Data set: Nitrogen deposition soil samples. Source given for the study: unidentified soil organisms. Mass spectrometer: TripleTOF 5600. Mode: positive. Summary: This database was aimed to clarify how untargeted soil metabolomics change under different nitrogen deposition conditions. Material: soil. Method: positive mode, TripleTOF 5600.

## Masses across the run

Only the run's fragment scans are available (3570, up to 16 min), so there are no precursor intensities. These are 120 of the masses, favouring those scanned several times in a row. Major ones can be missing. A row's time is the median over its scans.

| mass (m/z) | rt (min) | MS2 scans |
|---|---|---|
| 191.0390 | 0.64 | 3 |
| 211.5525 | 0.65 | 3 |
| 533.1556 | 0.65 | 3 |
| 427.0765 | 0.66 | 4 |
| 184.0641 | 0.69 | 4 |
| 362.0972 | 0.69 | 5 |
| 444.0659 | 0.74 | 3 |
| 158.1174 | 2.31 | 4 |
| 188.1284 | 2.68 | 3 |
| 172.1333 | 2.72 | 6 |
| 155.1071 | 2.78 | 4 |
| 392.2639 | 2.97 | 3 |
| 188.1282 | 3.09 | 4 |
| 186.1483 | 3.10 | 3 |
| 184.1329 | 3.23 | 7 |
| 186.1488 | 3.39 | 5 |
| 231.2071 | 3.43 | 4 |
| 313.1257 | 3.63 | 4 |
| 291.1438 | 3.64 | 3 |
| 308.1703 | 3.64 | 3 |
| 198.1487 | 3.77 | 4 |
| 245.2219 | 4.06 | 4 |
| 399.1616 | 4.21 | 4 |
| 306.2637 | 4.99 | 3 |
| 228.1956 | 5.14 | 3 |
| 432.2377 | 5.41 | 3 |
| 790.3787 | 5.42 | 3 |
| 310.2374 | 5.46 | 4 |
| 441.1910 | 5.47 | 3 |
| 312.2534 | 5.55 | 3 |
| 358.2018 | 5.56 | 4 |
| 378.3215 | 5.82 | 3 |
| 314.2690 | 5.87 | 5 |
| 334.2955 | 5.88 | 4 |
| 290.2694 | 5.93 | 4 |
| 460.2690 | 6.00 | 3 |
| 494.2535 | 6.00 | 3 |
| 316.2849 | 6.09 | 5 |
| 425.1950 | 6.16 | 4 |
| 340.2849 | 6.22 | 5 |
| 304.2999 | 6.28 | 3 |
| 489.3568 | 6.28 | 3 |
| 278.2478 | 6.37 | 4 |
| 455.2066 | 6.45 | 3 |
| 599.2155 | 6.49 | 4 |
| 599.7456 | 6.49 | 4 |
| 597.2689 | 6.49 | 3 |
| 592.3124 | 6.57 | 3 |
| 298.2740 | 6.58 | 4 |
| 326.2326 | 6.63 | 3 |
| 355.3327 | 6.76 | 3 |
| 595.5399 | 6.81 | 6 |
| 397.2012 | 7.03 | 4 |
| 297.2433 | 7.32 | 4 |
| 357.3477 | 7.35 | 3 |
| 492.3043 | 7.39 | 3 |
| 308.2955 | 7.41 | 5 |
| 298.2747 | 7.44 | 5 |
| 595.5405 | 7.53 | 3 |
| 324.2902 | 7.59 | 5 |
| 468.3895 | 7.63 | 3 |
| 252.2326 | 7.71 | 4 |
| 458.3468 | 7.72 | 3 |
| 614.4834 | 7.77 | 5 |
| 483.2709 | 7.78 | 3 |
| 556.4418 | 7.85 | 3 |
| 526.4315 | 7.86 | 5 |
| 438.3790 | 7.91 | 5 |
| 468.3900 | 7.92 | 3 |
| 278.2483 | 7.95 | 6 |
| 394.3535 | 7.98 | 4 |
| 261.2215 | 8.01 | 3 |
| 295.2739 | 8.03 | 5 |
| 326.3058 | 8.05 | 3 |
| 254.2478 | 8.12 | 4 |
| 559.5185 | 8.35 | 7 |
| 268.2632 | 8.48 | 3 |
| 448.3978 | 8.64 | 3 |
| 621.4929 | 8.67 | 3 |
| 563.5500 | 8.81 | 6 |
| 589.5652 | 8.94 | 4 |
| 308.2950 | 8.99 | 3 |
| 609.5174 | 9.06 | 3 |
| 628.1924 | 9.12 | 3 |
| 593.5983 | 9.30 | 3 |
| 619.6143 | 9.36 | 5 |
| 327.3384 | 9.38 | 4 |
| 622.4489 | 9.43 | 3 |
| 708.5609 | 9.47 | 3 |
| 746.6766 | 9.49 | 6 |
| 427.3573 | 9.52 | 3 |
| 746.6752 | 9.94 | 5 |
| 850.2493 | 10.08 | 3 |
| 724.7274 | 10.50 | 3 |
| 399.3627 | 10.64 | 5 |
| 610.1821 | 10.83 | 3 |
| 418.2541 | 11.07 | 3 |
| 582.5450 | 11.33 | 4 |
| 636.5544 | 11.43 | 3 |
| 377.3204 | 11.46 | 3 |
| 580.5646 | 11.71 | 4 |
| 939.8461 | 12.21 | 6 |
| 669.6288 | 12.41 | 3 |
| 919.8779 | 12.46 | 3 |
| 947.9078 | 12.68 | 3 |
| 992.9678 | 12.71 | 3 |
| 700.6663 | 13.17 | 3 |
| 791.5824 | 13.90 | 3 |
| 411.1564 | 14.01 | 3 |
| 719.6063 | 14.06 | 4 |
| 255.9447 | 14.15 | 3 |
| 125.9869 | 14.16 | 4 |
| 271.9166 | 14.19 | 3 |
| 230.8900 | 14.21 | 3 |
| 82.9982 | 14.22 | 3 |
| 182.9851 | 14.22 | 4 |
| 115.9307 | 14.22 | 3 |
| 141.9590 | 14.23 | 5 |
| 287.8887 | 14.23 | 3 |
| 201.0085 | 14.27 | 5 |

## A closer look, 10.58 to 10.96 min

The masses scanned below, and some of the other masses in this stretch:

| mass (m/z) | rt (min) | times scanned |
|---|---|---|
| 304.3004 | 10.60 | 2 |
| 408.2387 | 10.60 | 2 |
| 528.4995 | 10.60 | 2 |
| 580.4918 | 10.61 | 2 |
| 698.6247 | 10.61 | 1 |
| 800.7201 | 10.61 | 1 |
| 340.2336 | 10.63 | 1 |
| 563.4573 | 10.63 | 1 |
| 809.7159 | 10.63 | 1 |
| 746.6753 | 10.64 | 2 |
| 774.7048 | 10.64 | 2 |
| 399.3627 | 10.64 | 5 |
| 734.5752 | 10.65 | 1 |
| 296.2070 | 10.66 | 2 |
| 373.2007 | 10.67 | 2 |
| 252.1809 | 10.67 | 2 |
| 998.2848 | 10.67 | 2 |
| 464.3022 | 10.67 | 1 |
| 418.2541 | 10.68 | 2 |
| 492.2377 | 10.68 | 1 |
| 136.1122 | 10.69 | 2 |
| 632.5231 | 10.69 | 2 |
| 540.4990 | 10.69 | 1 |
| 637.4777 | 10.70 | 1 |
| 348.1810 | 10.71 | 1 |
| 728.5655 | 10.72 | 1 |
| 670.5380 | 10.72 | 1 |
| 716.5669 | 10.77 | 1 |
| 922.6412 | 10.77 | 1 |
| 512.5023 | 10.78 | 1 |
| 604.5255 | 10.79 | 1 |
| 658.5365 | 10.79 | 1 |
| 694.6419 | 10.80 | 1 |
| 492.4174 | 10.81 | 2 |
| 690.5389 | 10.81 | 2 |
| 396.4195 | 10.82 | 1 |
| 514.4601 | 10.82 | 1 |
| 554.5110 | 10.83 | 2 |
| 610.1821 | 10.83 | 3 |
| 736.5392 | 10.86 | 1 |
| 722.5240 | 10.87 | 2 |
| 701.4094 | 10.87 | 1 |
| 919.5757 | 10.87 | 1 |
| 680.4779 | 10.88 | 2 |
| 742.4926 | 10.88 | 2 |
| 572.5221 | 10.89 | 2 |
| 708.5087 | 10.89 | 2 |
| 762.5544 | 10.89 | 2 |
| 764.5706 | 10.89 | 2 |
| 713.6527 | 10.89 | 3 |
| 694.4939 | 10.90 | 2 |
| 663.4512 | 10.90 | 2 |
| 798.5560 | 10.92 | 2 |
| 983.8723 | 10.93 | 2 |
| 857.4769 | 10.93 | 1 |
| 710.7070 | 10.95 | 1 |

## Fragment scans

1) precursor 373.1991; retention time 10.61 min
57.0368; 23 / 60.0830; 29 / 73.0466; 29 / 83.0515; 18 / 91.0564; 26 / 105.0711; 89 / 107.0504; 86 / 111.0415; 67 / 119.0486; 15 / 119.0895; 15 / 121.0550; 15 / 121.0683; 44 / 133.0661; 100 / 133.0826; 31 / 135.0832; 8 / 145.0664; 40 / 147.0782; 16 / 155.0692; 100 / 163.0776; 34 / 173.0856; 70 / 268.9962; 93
Ion formula C22H29O5+; adduct and structure open.

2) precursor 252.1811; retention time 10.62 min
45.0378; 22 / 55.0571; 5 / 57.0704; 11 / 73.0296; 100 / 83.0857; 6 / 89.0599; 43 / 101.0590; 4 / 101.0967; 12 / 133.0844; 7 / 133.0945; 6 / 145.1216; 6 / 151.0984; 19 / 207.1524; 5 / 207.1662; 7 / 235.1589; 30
Tentatively 2-[2-(2-butoxyethoxy)ethoxy]ethyl formate, CCCCOCCOCCOCCOC=O (C11H22O5, [M+NH4]+).
Fragment ions:
145.1216 C8H17O2+
101.0967 C6H13O+
101.0590 C5H9O2+
89.0599 C4H9O2+
83.0857 C6H11+
73.0296 C3H5O2+
57.0704 C4H9+
Chance of each structure for C11H22O5 [M+NH4]+:
2-[2-(2-butoxyethoxy)ethoxy]ethyl formate, CCCCOCCOCCOCCOC=O 0.51
not listed 0.49

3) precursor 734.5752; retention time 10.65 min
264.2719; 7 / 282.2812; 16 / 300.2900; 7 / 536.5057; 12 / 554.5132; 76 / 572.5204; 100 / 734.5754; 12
Likely formula C40H79NO10 ([M+H]+, ion C40H80NO10+).
Fragment ions:
734.5754 C40H80NO10+ precursor
572.5204 C34H70NO5+
554.5132 C34H68NO4+
536.5057 C34H66NO3+
300.2900 C18H38NO2+
282.2812 C18H36NO+

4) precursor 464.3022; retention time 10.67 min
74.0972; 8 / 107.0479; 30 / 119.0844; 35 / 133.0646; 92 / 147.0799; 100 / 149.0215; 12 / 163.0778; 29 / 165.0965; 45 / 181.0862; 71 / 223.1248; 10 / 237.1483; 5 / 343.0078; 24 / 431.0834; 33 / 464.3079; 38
Tentative composition C26H42NO6+.
Fragment ions:
237.1483 C14H21O3+
181.0862 C10H13O3+
147.0799 C10H11O+
133.0646 C9H9O+
119.0844 C9H11+
107.0479 C7H7O+

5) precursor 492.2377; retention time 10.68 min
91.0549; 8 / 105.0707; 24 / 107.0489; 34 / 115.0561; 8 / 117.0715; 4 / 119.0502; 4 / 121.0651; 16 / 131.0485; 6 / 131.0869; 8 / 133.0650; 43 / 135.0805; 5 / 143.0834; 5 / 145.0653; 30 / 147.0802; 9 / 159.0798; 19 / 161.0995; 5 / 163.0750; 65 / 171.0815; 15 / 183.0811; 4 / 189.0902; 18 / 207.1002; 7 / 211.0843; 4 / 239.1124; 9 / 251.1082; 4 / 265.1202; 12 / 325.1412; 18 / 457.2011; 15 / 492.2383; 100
Likely formula C29H30O6 ([M+NH4]+, ion C29H34NO6+).
Fragment ions:
492.2383 C29H34NO6+ precursor
457.2011 C29H29O5+ loss of H2O + NH3
325.1412 C20H21O4+
265.1202 C18H17O2+
251.1082 C17H15O2+
207.1002 C12H15O3+
189.0902 C12H13O2+
183.0811 C13H11O+
171.0815 C12H11O+
163.0750 C10H11O2+
159.0798 C11H11O+
147.0802 C10H11O+
145.0653 C10H9O+
135.0805 C9H11O+
133.0650 C9H9O+
131.0869 C10H11+
131.0485 C9H7O+
121.0651 C8H9O+
119.0502 C8H7O+
107.0489 C7H7O+
105.0707 C8H9+
91.0549 C7H7+
Chance of each structure for C29H30O6 [M+NH4]+:
c1ccc(OCC2CO2)c(Cc2cccc(Cc3ccccc3OCC3CO3)c2OCC2CO2)c1 0.09
CC(c1ccc(OCC2CO2)cc1)(c1ccc(OCC2CO2)cc1)c1ccc(OCC2CO2)cc1 0.06
c1cc(OCC2CO2)ccc1Cc1ccc(Cc2ccc(OCC3CO3)cc2)c(OCC2CO2)c1 0.04
not listed 0.81

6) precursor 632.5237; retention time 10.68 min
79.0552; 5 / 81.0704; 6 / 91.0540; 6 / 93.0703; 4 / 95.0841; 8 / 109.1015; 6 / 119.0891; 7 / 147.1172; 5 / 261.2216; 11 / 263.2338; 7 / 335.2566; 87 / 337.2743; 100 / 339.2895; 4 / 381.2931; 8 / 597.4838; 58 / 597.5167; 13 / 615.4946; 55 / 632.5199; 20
Fragments are those of a diacylglycerol. Mass fits DG 18:2_18:3, C39H66O5, as [M+NH4]+.
Fragment ions:
632.5199 C39H70NO5+ precursor
615.4946 C39H67O5+ loss of NH3
597.4838 C39H65O4+ loss of H2O + NH3
339.2895 C21H39O3+
337.2743 C21H37O3+
335.2566 C21H35O3+
261.2216 C18H29O+
147.1172 C11H15+
109.1015 C8H13+
93.0703 C7H9+
91.0540 C7H7+
81.0704 C6H9+
79.0552 C6H7+

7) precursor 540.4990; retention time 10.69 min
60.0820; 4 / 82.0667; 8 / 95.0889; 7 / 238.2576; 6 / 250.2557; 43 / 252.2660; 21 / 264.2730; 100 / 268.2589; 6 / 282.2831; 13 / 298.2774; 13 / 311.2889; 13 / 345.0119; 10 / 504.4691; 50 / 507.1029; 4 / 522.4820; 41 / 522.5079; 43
Tentative composition C33H66NO4+. Much of the strong signal is not assigned to this ion.

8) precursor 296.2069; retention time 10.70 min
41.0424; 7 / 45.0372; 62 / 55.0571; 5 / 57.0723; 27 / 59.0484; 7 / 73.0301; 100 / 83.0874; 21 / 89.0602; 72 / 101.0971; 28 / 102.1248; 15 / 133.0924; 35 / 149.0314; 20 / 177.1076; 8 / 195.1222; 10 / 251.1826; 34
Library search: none. No formula scored well. Small ions: 101.0971 C6H13O+, 89.0602 C4H9O2+, 59.0484 C3H7O+.

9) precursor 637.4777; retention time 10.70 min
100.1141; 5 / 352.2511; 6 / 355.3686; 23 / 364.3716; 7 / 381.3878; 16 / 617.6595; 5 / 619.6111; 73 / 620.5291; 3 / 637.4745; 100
Appears at about the same time as scan 6, and the two masses fit one molecule, C39H66O5, as [M+NH4]+ there and [M+Na]+ here. The ion is then C39H66NaO5+.

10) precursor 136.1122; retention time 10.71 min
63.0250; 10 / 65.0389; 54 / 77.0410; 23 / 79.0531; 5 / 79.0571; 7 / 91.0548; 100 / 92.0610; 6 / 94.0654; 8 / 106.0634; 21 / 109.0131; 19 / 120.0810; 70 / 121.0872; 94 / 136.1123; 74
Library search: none. No formula scored well. Neutral losses: C2H7N to 91.0548. Small ions: 120.0810 C8H10N+, 94.0654 C6H8N+, 91.0548 C7H7+, 65.0389 C5H5+.

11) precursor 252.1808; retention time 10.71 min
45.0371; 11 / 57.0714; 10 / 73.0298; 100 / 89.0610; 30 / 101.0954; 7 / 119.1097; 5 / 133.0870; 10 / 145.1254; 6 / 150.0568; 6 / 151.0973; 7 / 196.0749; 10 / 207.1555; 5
Ion formula C11H26NO5+; adduct and structure open. This ion alone may not settle the call.
Fragment ions:
151.0973 C6H15O4+
133.0870 C6H13O3+
101.0954 C6H13O+
89.0610 C4H9O2+
73.0298 C3H5O2+

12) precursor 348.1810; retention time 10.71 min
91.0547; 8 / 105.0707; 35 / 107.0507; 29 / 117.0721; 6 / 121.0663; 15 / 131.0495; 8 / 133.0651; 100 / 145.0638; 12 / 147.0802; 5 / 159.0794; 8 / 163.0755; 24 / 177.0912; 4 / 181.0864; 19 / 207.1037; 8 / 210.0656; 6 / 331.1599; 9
Likely formula C19H22O5 ([M+NH4]+, ion C19H26NO5+).
Fragment ions:
181.0864 C10H13O3+
177.0912 C11H13O2+
163.0755 C10H11O2+
159.0794 C11H11O+
147.0802 C10H11O+
145.0638 C10H9O+
133.0651 C9H9O+
131.0495 C9H7O+
121.0663 C8H9O+
105.0707 C8H9+
91.0547 C7H7+
Chance of each structure for C19H22O5 [M+NH4]+:
OCC(O)COc1ccc(Cc2ccc(OCC3CO3)cc2)cc1 0.18
OCC(O)COc1ccccc1Cc1ccccc1OCC1CO1 0.06
OCC(O)COc1ccccc1Cc1ccc(OCC2CO2)cc1 0.05
not listed 0.71

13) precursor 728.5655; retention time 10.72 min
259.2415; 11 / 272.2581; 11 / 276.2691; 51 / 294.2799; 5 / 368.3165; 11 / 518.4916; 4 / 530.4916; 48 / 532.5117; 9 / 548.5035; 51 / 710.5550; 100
Likely formula C41H77NO9 ([M+H]+, ion C41H78NO9+). Likely class: Sphingolipids.
Fragment ions:
710.5550 C41H76NO8+ loss of H2O
548.5035 C35H66NO3+
532.5117 C35H66NO2+
530.4916 C35H64NO2+
518.4916 C34H64NO2+
368.3165 C22H42NO3+
294.2799 C19H36NO+
276.2691 C19H34N+
272.2581 C16H34NO2+
259.2415 C19H31+

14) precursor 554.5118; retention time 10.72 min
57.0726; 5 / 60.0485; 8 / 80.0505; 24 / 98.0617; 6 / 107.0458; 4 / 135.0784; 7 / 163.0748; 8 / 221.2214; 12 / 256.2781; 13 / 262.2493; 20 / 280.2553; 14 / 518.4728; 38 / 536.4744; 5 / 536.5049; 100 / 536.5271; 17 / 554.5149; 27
Likely formula C34H67NO4 ([M+H]+, ion C34H68NO4+). A better scan would help confirm this.
Fragment ions:
554.5149 C34H68NO4+ precursor
536.5049 C34H66NO3+ loss of H2O
163.0748 C10H11O2+
80.0505 C5H6N+

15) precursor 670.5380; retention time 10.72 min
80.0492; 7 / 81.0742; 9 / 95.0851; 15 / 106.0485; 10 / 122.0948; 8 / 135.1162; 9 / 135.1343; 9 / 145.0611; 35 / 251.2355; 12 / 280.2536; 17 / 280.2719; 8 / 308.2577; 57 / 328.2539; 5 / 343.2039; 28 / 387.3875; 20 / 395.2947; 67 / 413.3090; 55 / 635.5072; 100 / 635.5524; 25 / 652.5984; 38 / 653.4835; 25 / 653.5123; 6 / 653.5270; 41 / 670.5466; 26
Tentative composition C37H72N3O7+.

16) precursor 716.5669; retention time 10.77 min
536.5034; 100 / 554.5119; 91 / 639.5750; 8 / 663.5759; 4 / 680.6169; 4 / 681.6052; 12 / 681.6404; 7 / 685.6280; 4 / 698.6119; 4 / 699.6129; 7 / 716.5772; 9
Likely formula C40H77NO9 ([M+H]+, ion C40H78NO9+). Likely class: Sphingolipids.
Fragment ions:
554.5119 C34H68NO4+
536.5034 C34H66NO3+

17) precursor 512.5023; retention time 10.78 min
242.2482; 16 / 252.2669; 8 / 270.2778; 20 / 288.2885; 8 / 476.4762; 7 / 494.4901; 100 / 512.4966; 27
Likely formula C32H65NO3 ([M+H]+, ion C32H66NO3+). Likely class: Sphingolipids.
Fragment ions:
494.4901 C32H64NO2+ loss of H2O
288.2885 C17H38NO2+
270.2778 C17H36NO+
252.2669 C17H34N+
242.2482 C15H32NO+

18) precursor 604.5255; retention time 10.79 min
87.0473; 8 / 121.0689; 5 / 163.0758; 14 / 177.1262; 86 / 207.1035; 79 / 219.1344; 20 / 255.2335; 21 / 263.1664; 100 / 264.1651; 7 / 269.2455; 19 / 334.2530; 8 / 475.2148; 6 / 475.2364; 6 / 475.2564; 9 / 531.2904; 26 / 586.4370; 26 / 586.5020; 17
Tentative composition C38H70NO4+.
Fragment ions:
269.2455 C17H33O2+
255.2335 C16H31O2+
207.1035 C12H15O3+
177.1262 C12H17O+
163.0758 C10H11O2+

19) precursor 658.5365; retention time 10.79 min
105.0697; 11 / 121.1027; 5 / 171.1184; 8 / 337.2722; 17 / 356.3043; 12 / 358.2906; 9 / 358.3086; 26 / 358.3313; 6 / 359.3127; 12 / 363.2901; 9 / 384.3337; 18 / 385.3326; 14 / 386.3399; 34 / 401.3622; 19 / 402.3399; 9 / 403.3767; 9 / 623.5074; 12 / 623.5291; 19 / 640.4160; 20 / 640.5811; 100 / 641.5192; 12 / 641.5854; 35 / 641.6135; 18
Tentative composition C41H72NO5+. A better scan would help confirm this.

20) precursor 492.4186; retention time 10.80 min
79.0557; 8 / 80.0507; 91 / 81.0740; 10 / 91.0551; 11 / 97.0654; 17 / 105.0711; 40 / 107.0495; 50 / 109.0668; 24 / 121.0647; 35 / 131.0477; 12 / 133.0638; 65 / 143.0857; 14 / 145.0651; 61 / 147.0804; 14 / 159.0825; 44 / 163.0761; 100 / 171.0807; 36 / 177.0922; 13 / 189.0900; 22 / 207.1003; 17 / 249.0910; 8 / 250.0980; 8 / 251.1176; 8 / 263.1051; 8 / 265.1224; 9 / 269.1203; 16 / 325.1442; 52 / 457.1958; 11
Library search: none. No formula scored well. Small ions: 143.0857 C11H11+, 91.0551 C7H7+, 80.0507 C5H6N+, 79.0557 C6H7+.

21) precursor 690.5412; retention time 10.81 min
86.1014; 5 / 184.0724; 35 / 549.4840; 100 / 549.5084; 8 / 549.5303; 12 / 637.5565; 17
Likely formula C38H76NO7P ([M+H]+, ion C38H77NO7P+).
Fragment ions:
184.0724 C5H15NO4P+

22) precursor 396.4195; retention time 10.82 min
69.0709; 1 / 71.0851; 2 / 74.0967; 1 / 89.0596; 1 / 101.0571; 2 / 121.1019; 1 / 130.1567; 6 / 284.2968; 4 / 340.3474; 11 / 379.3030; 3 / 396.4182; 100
Tentative composition C26H54NO+.

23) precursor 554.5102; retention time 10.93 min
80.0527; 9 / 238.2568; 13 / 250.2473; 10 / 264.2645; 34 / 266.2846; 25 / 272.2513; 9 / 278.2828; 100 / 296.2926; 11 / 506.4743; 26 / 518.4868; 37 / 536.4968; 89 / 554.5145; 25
Ion formula C34H68NO4+; adduct and structure open. A better scan would help confirm this.

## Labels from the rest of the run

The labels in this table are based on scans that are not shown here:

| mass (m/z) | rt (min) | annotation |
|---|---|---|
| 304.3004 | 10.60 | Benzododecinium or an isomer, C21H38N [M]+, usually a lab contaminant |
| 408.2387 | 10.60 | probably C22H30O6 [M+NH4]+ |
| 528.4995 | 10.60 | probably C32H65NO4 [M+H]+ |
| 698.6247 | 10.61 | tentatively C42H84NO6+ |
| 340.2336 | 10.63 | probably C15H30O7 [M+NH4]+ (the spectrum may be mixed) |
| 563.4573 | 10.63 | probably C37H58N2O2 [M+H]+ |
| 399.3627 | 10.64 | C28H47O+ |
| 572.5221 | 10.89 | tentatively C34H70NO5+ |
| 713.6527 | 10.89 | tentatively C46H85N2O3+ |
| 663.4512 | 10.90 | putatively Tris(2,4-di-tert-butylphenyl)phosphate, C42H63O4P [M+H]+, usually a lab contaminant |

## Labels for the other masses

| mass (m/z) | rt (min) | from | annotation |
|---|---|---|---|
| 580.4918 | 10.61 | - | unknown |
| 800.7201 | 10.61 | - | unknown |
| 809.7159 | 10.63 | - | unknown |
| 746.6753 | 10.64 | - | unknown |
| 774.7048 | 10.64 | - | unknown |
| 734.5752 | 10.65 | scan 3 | probably C40H79NO10 [M+H]+ |
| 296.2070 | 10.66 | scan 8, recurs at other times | unknown (perhaps background, or a peak's tail) |
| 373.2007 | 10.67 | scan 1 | probably C22H29O5+ |
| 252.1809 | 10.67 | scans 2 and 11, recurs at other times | tentatively 2-[2-(2-butoxyethoxy)ethoxy]ethyl formate, C11H22O5 [M+NH4]+, usually a lab contaminant (perhaps background, or a peak's tail) |
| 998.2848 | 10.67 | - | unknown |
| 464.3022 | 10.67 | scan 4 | tentatively C26H42NO6+ |
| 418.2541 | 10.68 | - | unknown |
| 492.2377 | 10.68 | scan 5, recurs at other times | probably C29H30O6 [M+NH4]+ (perhaps background, or a peak's tail) |
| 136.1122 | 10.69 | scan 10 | unknown |
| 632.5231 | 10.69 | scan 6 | DG 18:2_18:3, C39H66O5 [M+NH4]+ |
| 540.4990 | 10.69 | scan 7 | tentatively C33H66NO4+ (the spectrum may be mixed) |
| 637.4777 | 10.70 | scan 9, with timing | probably [M+Na]+ of the molecule that gives 632.5231 (DG 18:2_18:3) |
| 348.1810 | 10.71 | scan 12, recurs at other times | probably C19H22O5 [M+NH4]+ (perhaps background, or a peak's tail) |
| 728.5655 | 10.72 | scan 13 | probably C41H77NO9 [M+H]+ |
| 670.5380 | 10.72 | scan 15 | tentatively C37H72N3O7+ |
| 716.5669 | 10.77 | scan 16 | probably C40H77NO9 [M+H]+ |
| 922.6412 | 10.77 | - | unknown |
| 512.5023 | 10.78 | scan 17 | probably C32H65NO3 [M+H]+ |
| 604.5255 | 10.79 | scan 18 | tentatively C38H70NO4+ |
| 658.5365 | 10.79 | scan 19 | tentatively C41H72NO5+ |
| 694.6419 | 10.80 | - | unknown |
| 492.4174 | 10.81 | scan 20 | unknown |
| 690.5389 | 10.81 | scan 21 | probably C38H76NO7P [M+H]+ |
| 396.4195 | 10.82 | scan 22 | tentatively C26H54NO+ |
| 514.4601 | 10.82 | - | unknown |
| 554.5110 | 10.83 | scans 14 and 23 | probably C34H67NO4 [M+H]+ |
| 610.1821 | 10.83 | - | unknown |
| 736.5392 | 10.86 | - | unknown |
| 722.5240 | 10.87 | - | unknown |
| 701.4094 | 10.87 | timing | probably [M+K]+ of the molecule that gives 663.4512 (putatively Tris(2,4-di-tert-butylphenyl)phosphate), usually a lab contaminant |
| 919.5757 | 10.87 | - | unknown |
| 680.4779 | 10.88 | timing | probably [M+NH4]+ of the molecule that gives 663.4512 (putatively Tris(2,4-di-tert-butylphenyl)phosphate), usually a lab contaminant |
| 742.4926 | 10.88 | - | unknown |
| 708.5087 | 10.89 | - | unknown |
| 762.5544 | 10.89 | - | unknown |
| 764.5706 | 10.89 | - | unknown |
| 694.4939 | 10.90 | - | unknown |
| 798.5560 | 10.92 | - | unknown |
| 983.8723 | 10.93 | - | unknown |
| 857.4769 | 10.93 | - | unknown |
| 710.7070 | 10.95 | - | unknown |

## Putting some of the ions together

- At 10.69 min, 2 masses probably come from one molecule, DG 18:2_18:3 (C39H66O5): 632.5231 [M+NH4]+ and 637.4777 [M+Na]+.
- At 10.90 min, 3 masses probably come from one molecule, putatively Tris(2,4-di-tert-butylphenyl)phosphate (C42H63O4P), usually a lab contaminant: 663.4512 [M+H]+, 680.4779 [M+NH4]+ and 701.4094 [M+K]+.